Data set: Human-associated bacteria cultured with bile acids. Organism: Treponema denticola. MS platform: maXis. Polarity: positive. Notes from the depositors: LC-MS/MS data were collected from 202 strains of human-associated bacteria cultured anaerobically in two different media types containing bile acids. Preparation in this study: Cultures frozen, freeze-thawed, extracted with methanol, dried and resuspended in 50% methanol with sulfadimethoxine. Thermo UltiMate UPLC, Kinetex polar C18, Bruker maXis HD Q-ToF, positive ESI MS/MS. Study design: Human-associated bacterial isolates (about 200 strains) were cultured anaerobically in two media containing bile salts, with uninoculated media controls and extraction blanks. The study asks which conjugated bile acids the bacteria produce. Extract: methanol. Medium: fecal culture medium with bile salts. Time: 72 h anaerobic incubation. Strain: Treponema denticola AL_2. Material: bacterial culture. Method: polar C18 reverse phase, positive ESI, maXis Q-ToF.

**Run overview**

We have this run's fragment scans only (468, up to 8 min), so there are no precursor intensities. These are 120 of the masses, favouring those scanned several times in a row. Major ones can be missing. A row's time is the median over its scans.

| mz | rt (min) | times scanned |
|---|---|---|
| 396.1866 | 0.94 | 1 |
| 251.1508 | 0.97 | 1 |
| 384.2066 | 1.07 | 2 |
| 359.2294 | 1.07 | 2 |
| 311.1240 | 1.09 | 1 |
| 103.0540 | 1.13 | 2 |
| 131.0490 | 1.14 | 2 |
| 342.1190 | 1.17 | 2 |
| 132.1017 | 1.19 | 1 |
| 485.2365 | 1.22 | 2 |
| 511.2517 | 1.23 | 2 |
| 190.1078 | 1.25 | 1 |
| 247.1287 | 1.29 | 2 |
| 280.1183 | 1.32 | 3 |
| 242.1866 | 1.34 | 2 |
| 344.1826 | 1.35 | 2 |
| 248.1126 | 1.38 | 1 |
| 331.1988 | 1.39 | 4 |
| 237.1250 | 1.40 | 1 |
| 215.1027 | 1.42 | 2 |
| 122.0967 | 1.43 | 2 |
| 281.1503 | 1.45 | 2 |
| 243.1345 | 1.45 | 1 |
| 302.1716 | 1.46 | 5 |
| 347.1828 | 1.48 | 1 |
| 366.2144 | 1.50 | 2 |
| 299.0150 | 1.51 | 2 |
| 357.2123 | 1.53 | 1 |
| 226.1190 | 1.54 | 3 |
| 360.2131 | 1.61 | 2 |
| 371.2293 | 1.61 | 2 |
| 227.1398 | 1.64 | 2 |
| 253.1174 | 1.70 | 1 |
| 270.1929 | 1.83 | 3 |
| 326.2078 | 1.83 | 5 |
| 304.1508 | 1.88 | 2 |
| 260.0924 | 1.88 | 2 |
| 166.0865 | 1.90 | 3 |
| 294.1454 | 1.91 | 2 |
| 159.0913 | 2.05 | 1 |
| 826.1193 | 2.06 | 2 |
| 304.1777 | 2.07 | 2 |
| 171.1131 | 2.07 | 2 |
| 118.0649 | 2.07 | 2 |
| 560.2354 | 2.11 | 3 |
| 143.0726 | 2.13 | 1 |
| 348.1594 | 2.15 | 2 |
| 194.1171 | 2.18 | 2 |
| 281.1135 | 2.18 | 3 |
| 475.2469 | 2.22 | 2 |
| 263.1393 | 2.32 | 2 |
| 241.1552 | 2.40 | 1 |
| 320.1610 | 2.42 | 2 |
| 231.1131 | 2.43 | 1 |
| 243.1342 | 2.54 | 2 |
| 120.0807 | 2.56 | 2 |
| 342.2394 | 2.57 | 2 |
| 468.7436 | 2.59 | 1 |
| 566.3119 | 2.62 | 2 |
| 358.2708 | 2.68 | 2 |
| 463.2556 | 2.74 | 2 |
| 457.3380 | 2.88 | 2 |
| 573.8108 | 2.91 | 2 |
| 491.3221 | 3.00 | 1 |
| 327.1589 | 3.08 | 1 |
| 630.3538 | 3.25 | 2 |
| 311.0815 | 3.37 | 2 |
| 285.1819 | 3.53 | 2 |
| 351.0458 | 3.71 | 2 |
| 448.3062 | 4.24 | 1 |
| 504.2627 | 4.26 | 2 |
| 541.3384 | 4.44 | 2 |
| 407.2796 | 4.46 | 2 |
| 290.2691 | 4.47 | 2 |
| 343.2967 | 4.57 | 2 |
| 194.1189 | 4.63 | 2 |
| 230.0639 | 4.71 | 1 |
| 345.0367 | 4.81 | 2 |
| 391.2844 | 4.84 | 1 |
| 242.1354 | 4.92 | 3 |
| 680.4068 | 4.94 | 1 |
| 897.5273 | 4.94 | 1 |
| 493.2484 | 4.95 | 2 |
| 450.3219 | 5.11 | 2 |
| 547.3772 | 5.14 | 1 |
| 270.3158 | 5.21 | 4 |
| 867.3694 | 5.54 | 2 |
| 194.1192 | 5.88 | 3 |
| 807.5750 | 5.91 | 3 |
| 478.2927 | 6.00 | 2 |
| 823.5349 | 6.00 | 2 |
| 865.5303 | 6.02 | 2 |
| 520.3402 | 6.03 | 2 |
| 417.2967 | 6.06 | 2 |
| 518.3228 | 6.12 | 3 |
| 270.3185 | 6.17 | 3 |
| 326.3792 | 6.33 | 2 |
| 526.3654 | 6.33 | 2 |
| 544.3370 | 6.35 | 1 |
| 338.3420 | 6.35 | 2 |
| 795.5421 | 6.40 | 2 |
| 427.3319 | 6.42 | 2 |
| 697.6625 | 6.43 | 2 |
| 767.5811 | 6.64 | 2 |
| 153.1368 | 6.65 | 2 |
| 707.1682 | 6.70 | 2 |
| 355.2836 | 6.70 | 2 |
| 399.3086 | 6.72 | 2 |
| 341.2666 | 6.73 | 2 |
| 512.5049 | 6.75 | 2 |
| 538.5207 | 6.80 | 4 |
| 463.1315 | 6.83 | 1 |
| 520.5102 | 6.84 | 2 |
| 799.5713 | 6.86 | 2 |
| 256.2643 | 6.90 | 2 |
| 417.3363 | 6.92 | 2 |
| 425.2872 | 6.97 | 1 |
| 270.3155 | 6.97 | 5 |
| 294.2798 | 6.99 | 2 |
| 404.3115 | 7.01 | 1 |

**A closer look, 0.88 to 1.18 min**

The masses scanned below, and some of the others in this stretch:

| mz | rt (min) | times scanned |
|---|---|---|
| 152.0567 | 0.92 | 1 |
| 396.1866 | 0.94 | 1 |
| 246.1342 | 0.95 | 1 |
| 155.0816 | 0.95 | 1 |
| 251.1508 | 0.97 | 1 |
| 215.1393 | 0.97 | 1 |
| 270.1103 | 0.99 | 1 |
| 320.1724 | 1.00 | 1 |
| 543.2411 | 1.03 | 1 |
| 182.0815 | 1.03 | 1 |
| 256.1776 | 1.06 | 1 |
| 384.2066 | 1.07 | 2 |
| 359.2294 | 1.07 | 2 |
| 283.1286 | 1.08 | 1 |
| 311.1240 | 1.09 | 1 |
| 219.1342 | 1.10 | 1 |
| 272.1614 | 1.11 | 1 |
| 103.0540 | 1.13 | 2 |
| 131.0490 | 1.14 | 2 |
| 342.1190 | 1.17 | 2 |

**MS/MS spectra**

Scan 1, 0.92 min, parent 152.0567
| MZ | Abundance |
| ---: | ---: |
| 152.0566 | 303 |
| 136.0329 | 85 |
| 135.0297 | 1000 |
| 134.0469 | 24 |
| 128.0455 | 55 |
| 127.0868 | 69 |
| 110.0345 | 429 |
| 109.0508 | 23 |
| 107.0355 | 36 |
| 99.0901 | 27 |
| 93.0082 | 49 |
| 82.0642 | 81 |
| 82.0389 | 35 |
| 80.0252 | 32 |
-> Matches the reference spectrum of guanine. Formula C5H5N5O, ion [M+H]+, structure N=c1nc(O)c2nc[nH]c2[nH]1.
Assigned peaks:
  109.0508 = C4H5N4+ (HNCO lost)
  110.0345 = C4H4N3O+ (CH2N2 lost)
  135.0297 = C5H3N4O+ (NH3 lost)
  152.0566 = C5H6N5O+ (precursor)

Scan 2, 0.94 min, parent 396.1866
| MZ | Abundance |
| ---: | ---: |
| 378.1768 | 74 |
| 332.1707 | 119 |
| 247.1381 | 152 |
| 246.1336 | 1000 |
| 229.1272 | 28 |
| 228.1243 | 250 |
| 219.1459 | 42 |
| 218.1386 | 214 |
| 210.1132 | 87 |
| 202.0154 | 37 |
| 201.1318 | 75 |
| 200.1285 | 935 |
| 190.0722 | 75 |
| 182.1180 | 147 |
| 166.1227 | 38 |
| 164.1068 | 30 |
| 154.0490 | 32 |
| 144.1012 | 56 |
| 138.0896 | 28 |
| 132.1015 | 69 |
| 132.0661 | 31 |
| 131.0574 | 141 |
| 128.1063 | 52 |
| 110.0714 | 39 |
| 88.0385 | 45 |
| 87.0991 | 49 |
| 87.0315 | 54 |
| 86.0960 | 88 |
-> Ion C16H30NO10+, likely [M+H]+ of C16H29NO10; structure open.
Assigned peaks:
  86.0960 = C5H12N+
  88.0385 = C3H6NO2+
  128.1063 = C7H14NO+
  132.1015 = C6H14NO2+
  144.1012 = C7H14NO2+
  182.1180 = C10H16NO2+
  200.1285 = C10H18NO3+
  210.1132 = C11H16NO3+
  218.1386 = C10H20NO4+
  246.1336 = C11H20NO5+
  332.1707 = C15H26NO7+ (CH2O2 + H2O lost)
  378.1768 = C16H28NO9+ (H2O lost)

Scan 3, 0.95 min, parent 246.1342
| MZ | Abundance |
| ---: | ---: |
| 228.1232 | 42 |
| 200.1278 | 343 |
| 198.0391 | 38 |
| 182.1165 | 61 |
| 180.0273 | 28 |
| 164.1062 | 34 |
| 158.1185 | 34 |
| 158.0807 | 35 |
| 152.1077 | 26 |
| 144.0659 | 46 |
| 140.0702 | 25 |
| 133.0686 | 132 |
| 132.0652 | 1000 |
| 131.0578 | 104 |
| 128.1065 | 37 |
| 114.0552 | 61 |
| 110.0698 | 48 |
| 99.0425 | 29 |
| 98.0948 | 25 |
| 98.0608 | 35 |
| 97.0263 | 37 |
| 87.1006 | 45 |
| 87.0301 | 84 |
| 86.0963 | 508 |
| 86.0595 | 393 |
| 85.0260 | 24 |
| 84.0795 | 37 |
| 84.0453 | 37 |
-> The ion is C11H20NO5+.
Assigned peaks:
  86.0595 = C4H8NO+
  86.0963 = C5H12N+
  114.0552 = C5H8NO2+
  132.0652 = C5H10NO3+
  144.0659 = C6H10NO3+
  182.1165 = C10H16NO2+ (CH2O2 + H2O lost)
  200.1278 = C10H18NO3+ (CH2O2 lost)
  228.1232 = C11H18NO4+ (H2O lost)

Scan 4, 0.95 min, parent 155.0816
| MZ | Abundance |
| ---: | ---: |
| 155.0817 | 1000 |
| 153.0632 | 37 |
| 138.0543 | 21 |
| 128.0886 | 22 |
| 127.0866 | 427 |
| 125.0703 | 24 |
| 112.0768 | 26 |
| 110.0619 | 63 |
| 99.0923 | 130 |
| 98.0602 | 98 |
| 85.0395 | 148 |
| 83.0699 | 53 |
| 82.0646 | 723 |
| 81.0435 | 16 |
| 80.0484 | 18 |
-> Likely Cyclo-prolylglycine, O=C1NCC(=O)N2CCCC12 or a close isomer (C7H10N2O2, [M+H]+).
Assigned peaks:
  82.0646 = C5H8N+ (C2H3NO2 lost)
  85.0395 = C3H5N2O+ (C4H6O lost)
  98.0602 = C5H8NO+ (C2H3NO lost)
  99.0923 = C5H11N2+ (C2O2 lost)
  127.0866 = C6H11N2O+ (CO lost)
  155.0817 = C7H11N2O2+ (precursor)

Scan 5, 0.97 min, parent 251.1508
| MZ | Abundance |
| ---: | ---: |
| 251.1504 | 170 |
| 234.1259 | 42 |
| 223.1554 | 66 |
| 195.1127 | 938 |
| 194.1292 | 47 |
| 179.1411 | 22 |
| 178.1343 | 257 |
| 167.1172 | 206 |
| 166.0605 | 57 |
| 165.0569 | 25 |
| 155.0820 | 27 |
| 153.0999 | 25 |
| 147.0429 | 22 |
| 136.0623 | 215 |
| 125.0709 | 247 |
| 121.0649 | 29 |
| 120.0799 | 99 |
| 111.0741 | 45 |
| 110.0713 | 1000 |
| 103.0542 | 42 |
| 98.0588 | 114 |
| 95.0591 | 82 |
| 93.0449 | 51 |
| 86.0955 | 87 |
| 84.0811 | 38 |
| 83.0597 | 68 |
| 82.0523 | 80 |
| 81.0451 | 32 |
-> Ion C12H19N4O2+, likely [M+H]+ of C12H18N4O2; structure open.
Assigned peaks:
  83.0597 = C4H7N2+
  86.0955 = C5H12N+
  93.0449 = C5H5N2+
  103.0542 = C8H7+
  110.0713 = C5H8N3+
  120.0799 = C8H10N+
  125.0709 = C6H9N2O+
  136.0623 = C7H8N2O+•
  166.0605 = C7H8N3O2+ (C5H11N lost)
  167.1172 = C9H15N2O+ (C3H4N2O lost)
  178.1343 = C10H16N3+ (C2H3NO2 lost)
  194.1292 = C10H16N3O+ (C2H3NO lost)
  195.1127 = C10H15N2O2+ (C2H4N2 lost)
  223.1554 = C11H19N4O+ (CO lost)
  251.1504 = C12H19N4O2+ (precursor)
Structure candidates for C12H18N4O2 [M+H]+, most likely first:
  Cyclo(histidyl-leucyl), CC(C)CC1NC(=O)C(Cc2cnc[nH]2)NC1=O: 0.37
  something else: 0.63

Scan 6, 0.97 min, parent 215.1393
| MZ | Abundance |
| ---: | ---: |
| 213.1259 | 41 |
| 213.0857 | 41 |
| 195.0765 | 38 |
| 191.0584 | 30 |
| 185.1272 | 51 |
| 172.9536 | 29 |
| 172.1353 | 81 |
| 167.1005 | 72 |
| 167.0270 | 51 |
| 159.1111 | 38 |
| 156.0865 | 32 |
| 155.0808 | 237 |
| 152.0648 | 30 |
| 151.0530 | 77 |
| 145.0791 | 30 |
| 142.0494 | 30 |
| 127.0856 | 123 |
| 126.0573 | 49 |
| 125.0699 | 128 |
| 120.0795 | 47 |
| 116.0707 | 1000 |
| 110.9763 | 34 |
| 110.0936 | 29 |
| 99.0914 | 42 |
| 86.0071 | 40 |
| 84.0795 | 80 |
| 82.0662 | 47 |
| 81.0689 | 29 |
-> Ion C10H19N2O3+, likely [M+H]+ of C10H18N2O3; structure open.
Assigned peaks:
  99.0914 = C5H11N2+
  116.0707 = C5H10NO2+ (C5H9NO lost)
  125.0699 = C6H9N2O+ (C4H10O2 lost)
  127.0856 = C6H11N2O+ (C4H8O2 lost)
  155.0808 = C7H11N2O2+ (C3H8O lost)
  185.1272 = C9H17N2O2+ (CH2O lost)

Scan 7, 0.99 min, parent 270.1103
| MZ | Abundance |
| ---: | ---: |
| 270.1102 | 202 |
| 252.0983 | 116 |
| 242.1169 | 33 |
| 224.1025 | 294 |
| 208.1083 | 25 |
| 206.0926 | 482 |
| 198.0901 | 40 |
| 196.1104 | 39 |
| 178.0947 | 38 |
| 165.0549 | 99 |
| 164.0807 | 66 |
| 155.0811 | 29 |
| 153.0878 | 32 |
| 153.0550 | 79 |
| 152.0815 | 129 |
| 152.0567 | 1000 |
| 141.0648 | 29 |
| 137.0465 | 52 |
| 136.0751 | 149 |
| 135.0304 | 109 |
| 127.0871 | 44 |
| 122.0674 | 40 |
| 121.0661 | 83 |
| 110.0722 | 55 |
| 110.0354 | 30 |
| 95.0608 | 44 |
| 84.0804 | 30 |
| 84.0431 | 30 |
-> Precursor loses H2O to 252.0983. Small ions: 153.0550 C8H9O3+. Formula: undetermined. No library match.

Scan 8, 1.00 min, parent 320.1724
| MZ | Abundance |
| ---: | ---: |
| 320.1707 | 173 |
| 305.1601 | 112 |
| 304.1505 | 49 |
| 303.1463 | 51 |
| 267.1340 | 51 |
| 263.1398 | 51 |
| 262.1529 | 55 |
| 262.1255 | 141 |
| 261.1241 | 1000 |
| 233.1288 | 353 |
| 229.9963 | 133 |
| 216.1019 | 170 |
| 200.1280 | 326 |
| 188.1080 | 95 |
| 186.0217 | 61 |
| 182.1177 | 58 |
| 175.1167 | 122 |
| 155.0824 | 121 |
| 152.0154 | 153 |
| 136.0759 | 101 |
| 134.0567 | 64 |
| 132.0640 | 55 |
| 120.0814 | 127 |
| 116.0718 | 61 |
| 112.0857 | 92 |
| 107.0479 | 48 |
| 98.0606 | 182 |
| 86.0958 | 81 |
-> [M+H]+ of C15H21N5O3; a weak lead is N=C(N)NCCCC1NC(=O)C(Cc2ccc(O)cc2)NC1=O or something close to it.
Assigned peaks:
  86.0958 = C5H12N+
  98.0606 = C5H8NO+
  112.0857 = C5H10N3+
  120.0814 = C8H10N+
  134.0567 = C3H8N3O3+
  136.0759 = C8H10NO+
  182.1177 = C10H16NO2+
  200.1280 = C10H18NO3+
  216.1019 = C13H14NO2+
  233.1288 = C13H17N2O2+ (C2H5N3O lost)
  261.1241 = C14H17N2O3+ (CH5N3 lost)
  262.1529 = C14H20N3O2+ (CH2N2O lost)
  263.1398 = C14H19N2O3+ (CH3N3 lost)
  303.1463 = C15H19N4O3+ (NH3 lost)
  320.1707 = C15H22N5O3+ (precursor)

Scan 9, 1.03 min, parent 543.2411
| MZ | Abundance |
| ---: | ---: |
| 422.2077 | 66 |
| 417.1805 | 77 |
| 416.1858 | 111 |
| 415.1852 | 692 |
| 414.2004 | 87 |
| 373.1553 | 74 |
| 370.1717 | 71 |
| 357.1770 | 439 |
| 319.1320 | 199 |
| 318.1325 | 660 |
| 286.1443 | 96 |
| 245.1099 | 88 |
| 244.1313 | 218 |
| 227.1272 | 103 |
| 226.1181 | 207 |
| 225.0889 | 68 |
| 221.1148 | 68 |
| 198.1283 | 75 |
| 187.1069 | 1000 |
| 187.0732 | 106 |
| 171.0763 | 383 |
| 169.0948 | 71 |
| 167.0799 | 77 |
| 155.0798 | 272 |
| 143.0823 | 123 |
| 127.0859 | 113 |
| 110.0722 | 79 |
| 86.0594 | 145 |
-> Ion C22H35N6O10+, likely [M+H]+ of C22H34N6O10; structure open. A better scan would help confirm this.
Assigned peaks:
  86.0594 = C4H8NO+
  127.0859 = C6H11N2O+
  155.0798 = C5H9N5O+•
  171.0763 = C7H11N2O3+
  187.0732 = C8H7N6+
  187.1069 = C8H15N2O3+
  198.1283 = C14H16N+
  221.1148 = C9H13N6O+
  225.0889 = C11H9N6+
  226.1181 = C10H16N3O3+
  227.1272 = C12H19O4+
  245.1099 = C5H17N4O7+
  286.1443 = C17H20NO3+
  318.1325 = C17H20NO5+
  373.1553 = C11H25N4O10+

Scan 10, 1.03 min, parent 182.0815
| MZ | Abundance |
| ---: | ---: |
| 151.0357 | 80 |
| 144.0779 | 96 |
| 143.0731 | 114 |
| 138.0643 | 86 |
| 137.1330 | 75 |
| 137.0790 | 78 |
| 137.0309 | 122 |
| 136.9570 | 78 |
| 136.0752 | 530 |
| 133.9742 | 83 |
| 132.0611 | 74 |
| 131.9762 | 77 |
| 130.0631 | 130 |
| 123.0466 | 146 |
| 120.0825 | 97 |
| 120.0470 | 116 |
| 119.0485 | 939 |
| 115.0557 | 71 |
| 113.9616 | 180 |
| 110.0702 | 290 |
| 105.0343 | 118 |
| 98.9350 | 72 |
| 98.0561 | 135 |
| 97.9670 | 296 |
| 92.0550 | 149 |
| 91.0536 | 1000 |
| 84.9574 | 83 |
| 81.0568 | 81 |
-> The ion is C9H12NO3+.
Assigned peaks:
  91.0536 = C7H7+ (C2H5NO3 lost)
  119.0485 = C8H7O+ (CH5NO2 lost)
  136.0752 = C8H10NO+ (CH2O2 lost)
Structure candidates for C9H11NO3 [M+H]+, most likely first:
  Tyrosine, NC(Cc1ccc(O)cc1)C(=O)O: 0.26
  3-Hydroxyphenylalanine, NC(Cc1cccc(O)c1)C(=O)O: 0.05
  o-Tyrosine, NC(Cc1ccccc1O)C(=O)O: 0.04
  something else: 0.65

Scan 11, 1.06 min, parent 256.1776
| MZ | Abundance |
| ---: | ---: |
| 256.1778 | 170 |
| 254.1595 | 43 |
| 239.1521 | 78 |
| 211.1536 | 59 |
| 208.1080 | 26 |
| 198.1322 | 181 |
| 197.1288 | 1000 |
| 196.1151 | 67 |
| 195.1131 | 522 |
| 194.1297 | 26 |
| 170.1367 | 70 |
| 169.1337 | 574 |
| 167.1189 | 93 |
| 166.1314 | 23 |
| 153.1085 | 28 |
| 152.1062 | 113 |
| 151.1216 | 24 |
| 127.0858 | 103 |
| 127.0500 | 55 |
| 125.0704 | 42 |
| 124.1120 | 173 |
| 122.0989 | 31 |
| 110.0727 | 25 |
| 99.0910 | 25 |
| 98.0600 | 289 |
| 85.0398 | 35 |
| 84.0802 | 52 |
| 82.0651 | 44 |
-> Ion C11H22N5O2+, likely [M+H]+ of C11H21N5O2; structure open.
Assigned peaks:
  82.0651 = C5H8N+
  84.0802 = C5H10N+
  98.0600 = C5H8NO+
  124.1120 = C8H14N+
  125.0704 = C6H9N2O+
  127.0500 = C5H7N2O2+
  127.0858 = C6H11N2O+
  152.1062 = C9H14NO+
  169.1337 = C9H17N2O+ (C2H5N3O lost)
  195.1131 = C10H15N2O2+ (CH7N3 lost)
  197.1288 = C10H17N2O2+ (CH5N3 lost)
  211.1536 = C10H19N4O+ (CH3NO lost)
  256.1778 = C11H22N5O2+ (precursor)
Structure candidates for C11H21N5O2 [M+H]+, most likely first:
  CC(C)C1NC(=O)C(CCCNC(=N)N)NC1=O (in silico): 0.17
  something else: 0.83

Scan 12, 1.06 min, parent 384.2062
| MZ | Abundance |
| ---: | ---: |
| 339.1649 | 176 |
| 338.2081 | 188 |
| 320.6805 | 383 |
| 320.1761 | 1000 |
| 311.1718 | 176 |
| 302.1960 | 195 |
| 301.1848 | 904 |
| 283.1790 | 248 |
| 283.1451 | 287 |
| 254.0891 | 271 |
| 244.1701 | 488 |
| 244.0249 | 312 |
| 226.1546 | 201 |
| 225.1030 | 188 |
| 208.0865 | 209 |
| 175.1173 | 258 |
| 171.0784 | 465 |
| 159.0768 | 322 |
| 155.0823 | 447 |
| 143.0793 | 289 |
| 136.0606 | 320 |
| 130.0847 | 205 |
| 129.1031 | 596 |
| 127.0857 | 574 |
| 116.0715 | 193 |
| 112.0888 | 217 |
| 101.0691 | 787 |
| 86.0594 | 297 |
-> Small ions: 86.0594 C4H8NO+. Formula: undetermined. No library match.

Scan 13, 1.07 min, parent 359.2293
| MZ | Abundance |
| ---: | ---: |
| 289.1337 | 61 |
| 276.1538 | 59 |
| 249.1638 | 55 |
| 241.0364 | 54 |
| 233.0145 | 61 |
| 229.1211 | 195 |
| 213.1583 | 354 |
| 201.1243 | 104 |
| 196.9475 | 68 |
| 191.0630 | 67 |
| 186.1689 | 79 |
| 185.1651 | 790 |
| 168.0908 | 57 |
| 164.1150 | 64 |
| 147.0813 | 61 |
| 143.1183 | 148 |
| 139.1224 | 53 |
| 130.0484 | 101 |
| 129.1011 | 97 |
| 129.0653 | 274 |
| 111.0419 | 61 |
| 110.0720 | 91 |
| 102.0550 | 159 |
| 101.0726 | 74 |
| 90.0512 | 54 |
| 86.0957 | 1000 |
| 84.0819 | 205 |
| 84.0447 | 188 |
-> Best ion formula, uncertain: C16H31N4O5+.
Assigned peaks:
  84.0447 = C4H6NO+
  86.0957 = C5H12N+
  102.0550 = C4H8NO2+
  129.0653 = C5H9N2O2+
  129.1011 = C6H13N2O+
  139.1224 = C8H15N2+
  143.1183 = C7H15N2O+
  185.1651 = C10H21N2O+
  213.1583 = C11H21N2O2+
  276.1538 = C11H22N3O5+ (C5H9N lost)
Structure candidates for C16H30N4O5 [M+H]+, most likely first:
  Leu-Val-Gln, CC(C)CC(N)C(=O)NC(C(=O)NC(CCC(N)=O)C(=O)O)C(C)C: 0.22
  Val-Ile-Gln, CCC(C)C(NC(=O)C(N)C(C)C)C(=O)NC(CCC(N)=O)C(=O)O: 0.09
  Ile-Val-Gln, CCC(C)C(N)C(=O)NC(C(=O)NC(CCC(N)=O)C(=O)O)C(C)C: 0.04
  something else: 0.65

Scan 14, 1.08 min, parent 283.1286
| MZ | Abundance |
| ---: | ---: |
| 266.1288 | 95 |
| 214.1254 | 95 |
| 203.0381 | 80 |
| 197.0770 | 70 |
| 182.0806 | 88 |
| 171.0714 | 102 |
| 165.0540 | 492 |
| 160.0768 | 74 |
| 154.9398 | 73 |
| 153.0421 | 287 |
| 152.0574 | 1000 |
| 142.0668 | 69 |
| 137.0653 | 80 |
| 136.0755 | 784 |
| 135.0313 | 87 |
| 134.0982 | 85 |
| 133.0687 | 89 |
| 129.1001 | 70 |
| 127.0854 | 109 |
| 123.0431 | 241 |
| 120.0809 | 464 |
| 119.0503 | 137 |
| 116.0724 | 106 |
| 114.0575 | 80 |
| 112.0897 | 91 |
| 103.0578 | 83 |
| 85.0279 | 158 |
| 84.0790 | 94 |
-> [M+H]+ of C13H18N2O5; a weak lead is Thr-Tyr, CC(O)C(N)C(=O)NC(Cc1ccc(O)cc1)C(=O)O or something close to it.
Assigned peaks:
  85.0279 = C4H5O2+
  120.0809 = C8H10N+
  123.0431 = C7H7O2+
  127.0854 = C6H11N2O+
  136.0755 = C8H10NO+
  152.0574 = C7H8N2O2+•
  153.0421 = C7H7NO3+•
  165.0540 = C9H9O3+
  182.0806 = C9H12NO3+
Structure candidates for C13H18N2O5 [M+H]+, most likely first:
  Thr-Tyr, CC(O)C(N)C(=O)NC(Cc1ccc(O)cc1)C(=O)O: 0.40
  something else: 0.60

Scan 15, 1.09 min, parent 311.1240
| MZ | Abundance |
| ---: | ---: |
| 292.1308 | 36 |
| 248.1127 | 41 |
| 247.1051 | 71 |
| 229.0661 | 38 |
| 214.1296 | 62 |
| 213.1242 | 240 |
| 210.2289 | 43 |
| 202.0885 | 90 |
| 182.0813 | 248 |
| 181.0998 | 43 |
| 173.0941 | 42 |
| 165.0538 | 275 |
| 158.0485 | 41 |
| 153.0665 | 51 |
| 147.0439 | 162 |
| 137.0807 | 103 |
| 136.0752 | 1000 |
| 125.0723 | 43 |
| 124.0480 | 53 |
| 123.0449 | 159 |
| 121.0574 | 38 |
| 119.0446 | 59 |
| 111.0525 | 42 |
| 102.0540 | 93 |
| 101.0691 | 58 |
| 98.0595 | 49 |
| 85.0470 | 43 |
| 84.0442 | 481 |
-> Ion C14H19N2O6+, likely [M+H]+ of C14H18N2O6; structure open. Class: Carboxylic acids and derivatives.
Assigned peaks:
  84.0442 = C4H6NO+
  98.0595 = C5H8NO+
  102.0540 = C4H8NO2+
  119.0446 = C3H7N2O3+
  136.0752 = C8H10NO+
  147.0439 = C9H7O2+
  153.0665 = C7H9N2O2+
  165.0538 = C9H9O3+
  182.0813 = C9H12NO3+
  213.1242 = C10H17N2O3+ (C4H2O3 lost)
Structure candidates for C14H18N2O6 [M+H]+, most likely first:
  alpha-Glutamyl-Tyrosine, NC(CCC(=O)O)C(=O)NC(Cc1ccc(O)cc1)C(=O)O: 0.23
  Glutamyltyrosine, NC(CCC(=O)NC(Cc1ccc(O)cc1)C(=O)O)C(=O)O: 0.21
  tyrosylglutamic acid, NC(Cc1ccc(O)cc1)C(=O)NC(CCC(=O)O)C(=O)O: 0.08
  something else: 0.48

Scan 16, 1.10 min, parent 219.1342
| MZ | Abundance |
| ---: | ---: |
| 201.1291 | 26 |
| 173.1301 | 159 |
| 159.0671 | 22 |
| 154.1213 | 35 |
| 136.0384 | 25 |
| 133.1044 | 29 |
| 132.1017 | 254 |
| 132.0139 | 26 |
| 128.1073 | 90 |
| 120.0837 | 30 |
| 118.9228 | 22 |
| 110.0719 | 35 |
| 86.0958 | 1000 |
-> Ion C9H19N2O4+, likely [M+H]+ of C9H18N2O4; structure open.
Assigned peaks:
  86.0958 = C5H12N+
  128.1073 = C7H14NO+ (C2H5NO3 lost)
  132.1017 = C6H14NO2+ (C3H5NO2 lost)

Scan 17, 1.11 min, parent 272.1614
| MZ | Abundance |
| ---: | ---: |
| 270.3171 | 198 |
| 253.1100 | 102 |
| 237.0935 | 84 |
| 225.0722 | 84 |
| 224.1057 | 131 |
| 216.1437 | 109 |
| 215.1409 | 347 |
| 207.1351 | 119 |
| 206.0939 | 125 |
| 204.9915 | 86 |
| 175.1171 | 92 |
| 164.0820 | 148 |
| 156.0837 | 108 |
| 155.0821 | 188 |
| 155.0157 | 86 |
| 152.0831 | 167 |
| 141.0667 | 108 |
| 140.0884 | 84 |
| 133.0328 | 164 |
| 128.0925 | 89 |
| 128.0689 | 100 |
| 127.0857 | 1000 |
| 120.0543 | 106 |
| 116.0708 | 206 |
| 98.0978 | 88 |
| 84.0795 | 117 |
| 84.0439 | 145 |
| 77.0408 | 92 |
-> The ion is C12H22N3O4+. A better scan would help confirm this.
Assigned peaks:
  84.0439 = C4H6NO+
  116.0708 = C5H10NO2+
  127.0857 = C6H11N2O+
  152.0831 = C9H12O2+•
  155.0821 = C7H11N2O2+
  164.0820 = C10H12O2+•
  207.1351 = C11H17N3O+•
Structure candidates for C12H21N3O4 [M+H]+, most likely first:
  Gly-Pro-Val, CC(C)C(NC(=O)C1CCCN1C(=O)CN)C(=O)O: 0.20
  something else: 0.80

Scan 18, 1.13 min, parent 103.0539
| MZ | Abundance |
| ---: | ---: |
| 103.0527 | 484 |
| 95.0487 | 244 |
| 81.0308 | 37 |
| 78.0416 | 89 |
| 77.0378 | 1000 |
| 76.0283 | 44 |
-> The ion is C8H7+.
Assigned peaks:
  77.0378 = C6H5+ (C2H2 lost)

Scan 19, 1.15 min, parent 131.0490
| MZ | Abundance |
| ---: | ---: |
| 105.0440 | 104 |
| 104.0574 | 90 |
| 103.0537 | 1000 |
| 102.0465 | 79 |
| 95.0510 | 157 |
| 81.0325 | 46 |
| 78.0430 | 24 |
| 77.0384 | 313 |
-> The ion is C9H7O+.
Assigned peaks:
  77.0384 = C6H5+ (C3H2O lost)
  81.0325 = C5H5O+ (C4H2 lost)
  103.0537 = C8H7+ (CO lost)

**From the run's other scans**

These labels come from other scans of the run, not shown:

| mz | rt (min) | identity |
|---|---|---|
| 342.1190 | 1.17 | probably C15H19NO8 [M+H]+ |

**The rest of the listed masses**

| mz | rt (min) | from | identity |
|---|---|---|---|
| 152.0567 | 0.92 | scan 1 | putatively guanine, C5H5N5O [M+H]+ |
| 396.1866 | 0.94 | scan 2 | probably C16H29NO10 [M+H]+ |
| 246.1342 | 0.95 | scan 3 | C11H20NO5+ |
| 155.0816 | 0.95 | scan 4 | likely Cyclo-prolylglycine or an isomer, C7H10N2O2 [M+H]+ |
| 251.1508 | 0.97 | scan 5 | probably C12H18N4O2 [M+H]+ |
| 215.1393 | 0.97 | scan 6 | probably C10H18N2O3 [M+H]+ |
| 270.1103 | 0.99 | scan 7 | not assigned |
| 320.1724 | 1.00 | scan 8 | tentatively N=C(N)NCCCC1NC(=O)C(Cc2ccc(O)cc2)NC1=O or an isomer, C15H21N5O3 [M+H]+ |
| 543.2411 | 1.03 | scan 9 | probably C22H34N6O10 [M+H]+ |
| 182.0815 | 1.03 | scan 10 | C9H12NO3+ |
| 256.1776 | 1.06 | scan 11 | probably C11H21N5O2 [M+H]+ |
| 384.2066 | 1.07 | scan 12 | not assigned |
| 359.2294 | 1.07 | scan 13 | tentatively C16H31N4O5+ |
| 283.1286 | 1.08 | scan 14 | tentatively Thr-Tyr or an isomer, C13H18N2O5 [M+H]+ |
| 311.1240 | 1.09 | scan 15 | probably C14H18N2O6 [M+H]+ |
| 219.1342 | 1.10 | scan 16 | probably C9H18N2O4 [M+H]+ |
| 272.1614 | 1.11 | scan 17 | probably C12H22N3O4+ |
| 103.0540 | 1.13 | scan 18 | C8H7+ |
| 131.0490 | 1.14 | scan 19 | C9H7O+ |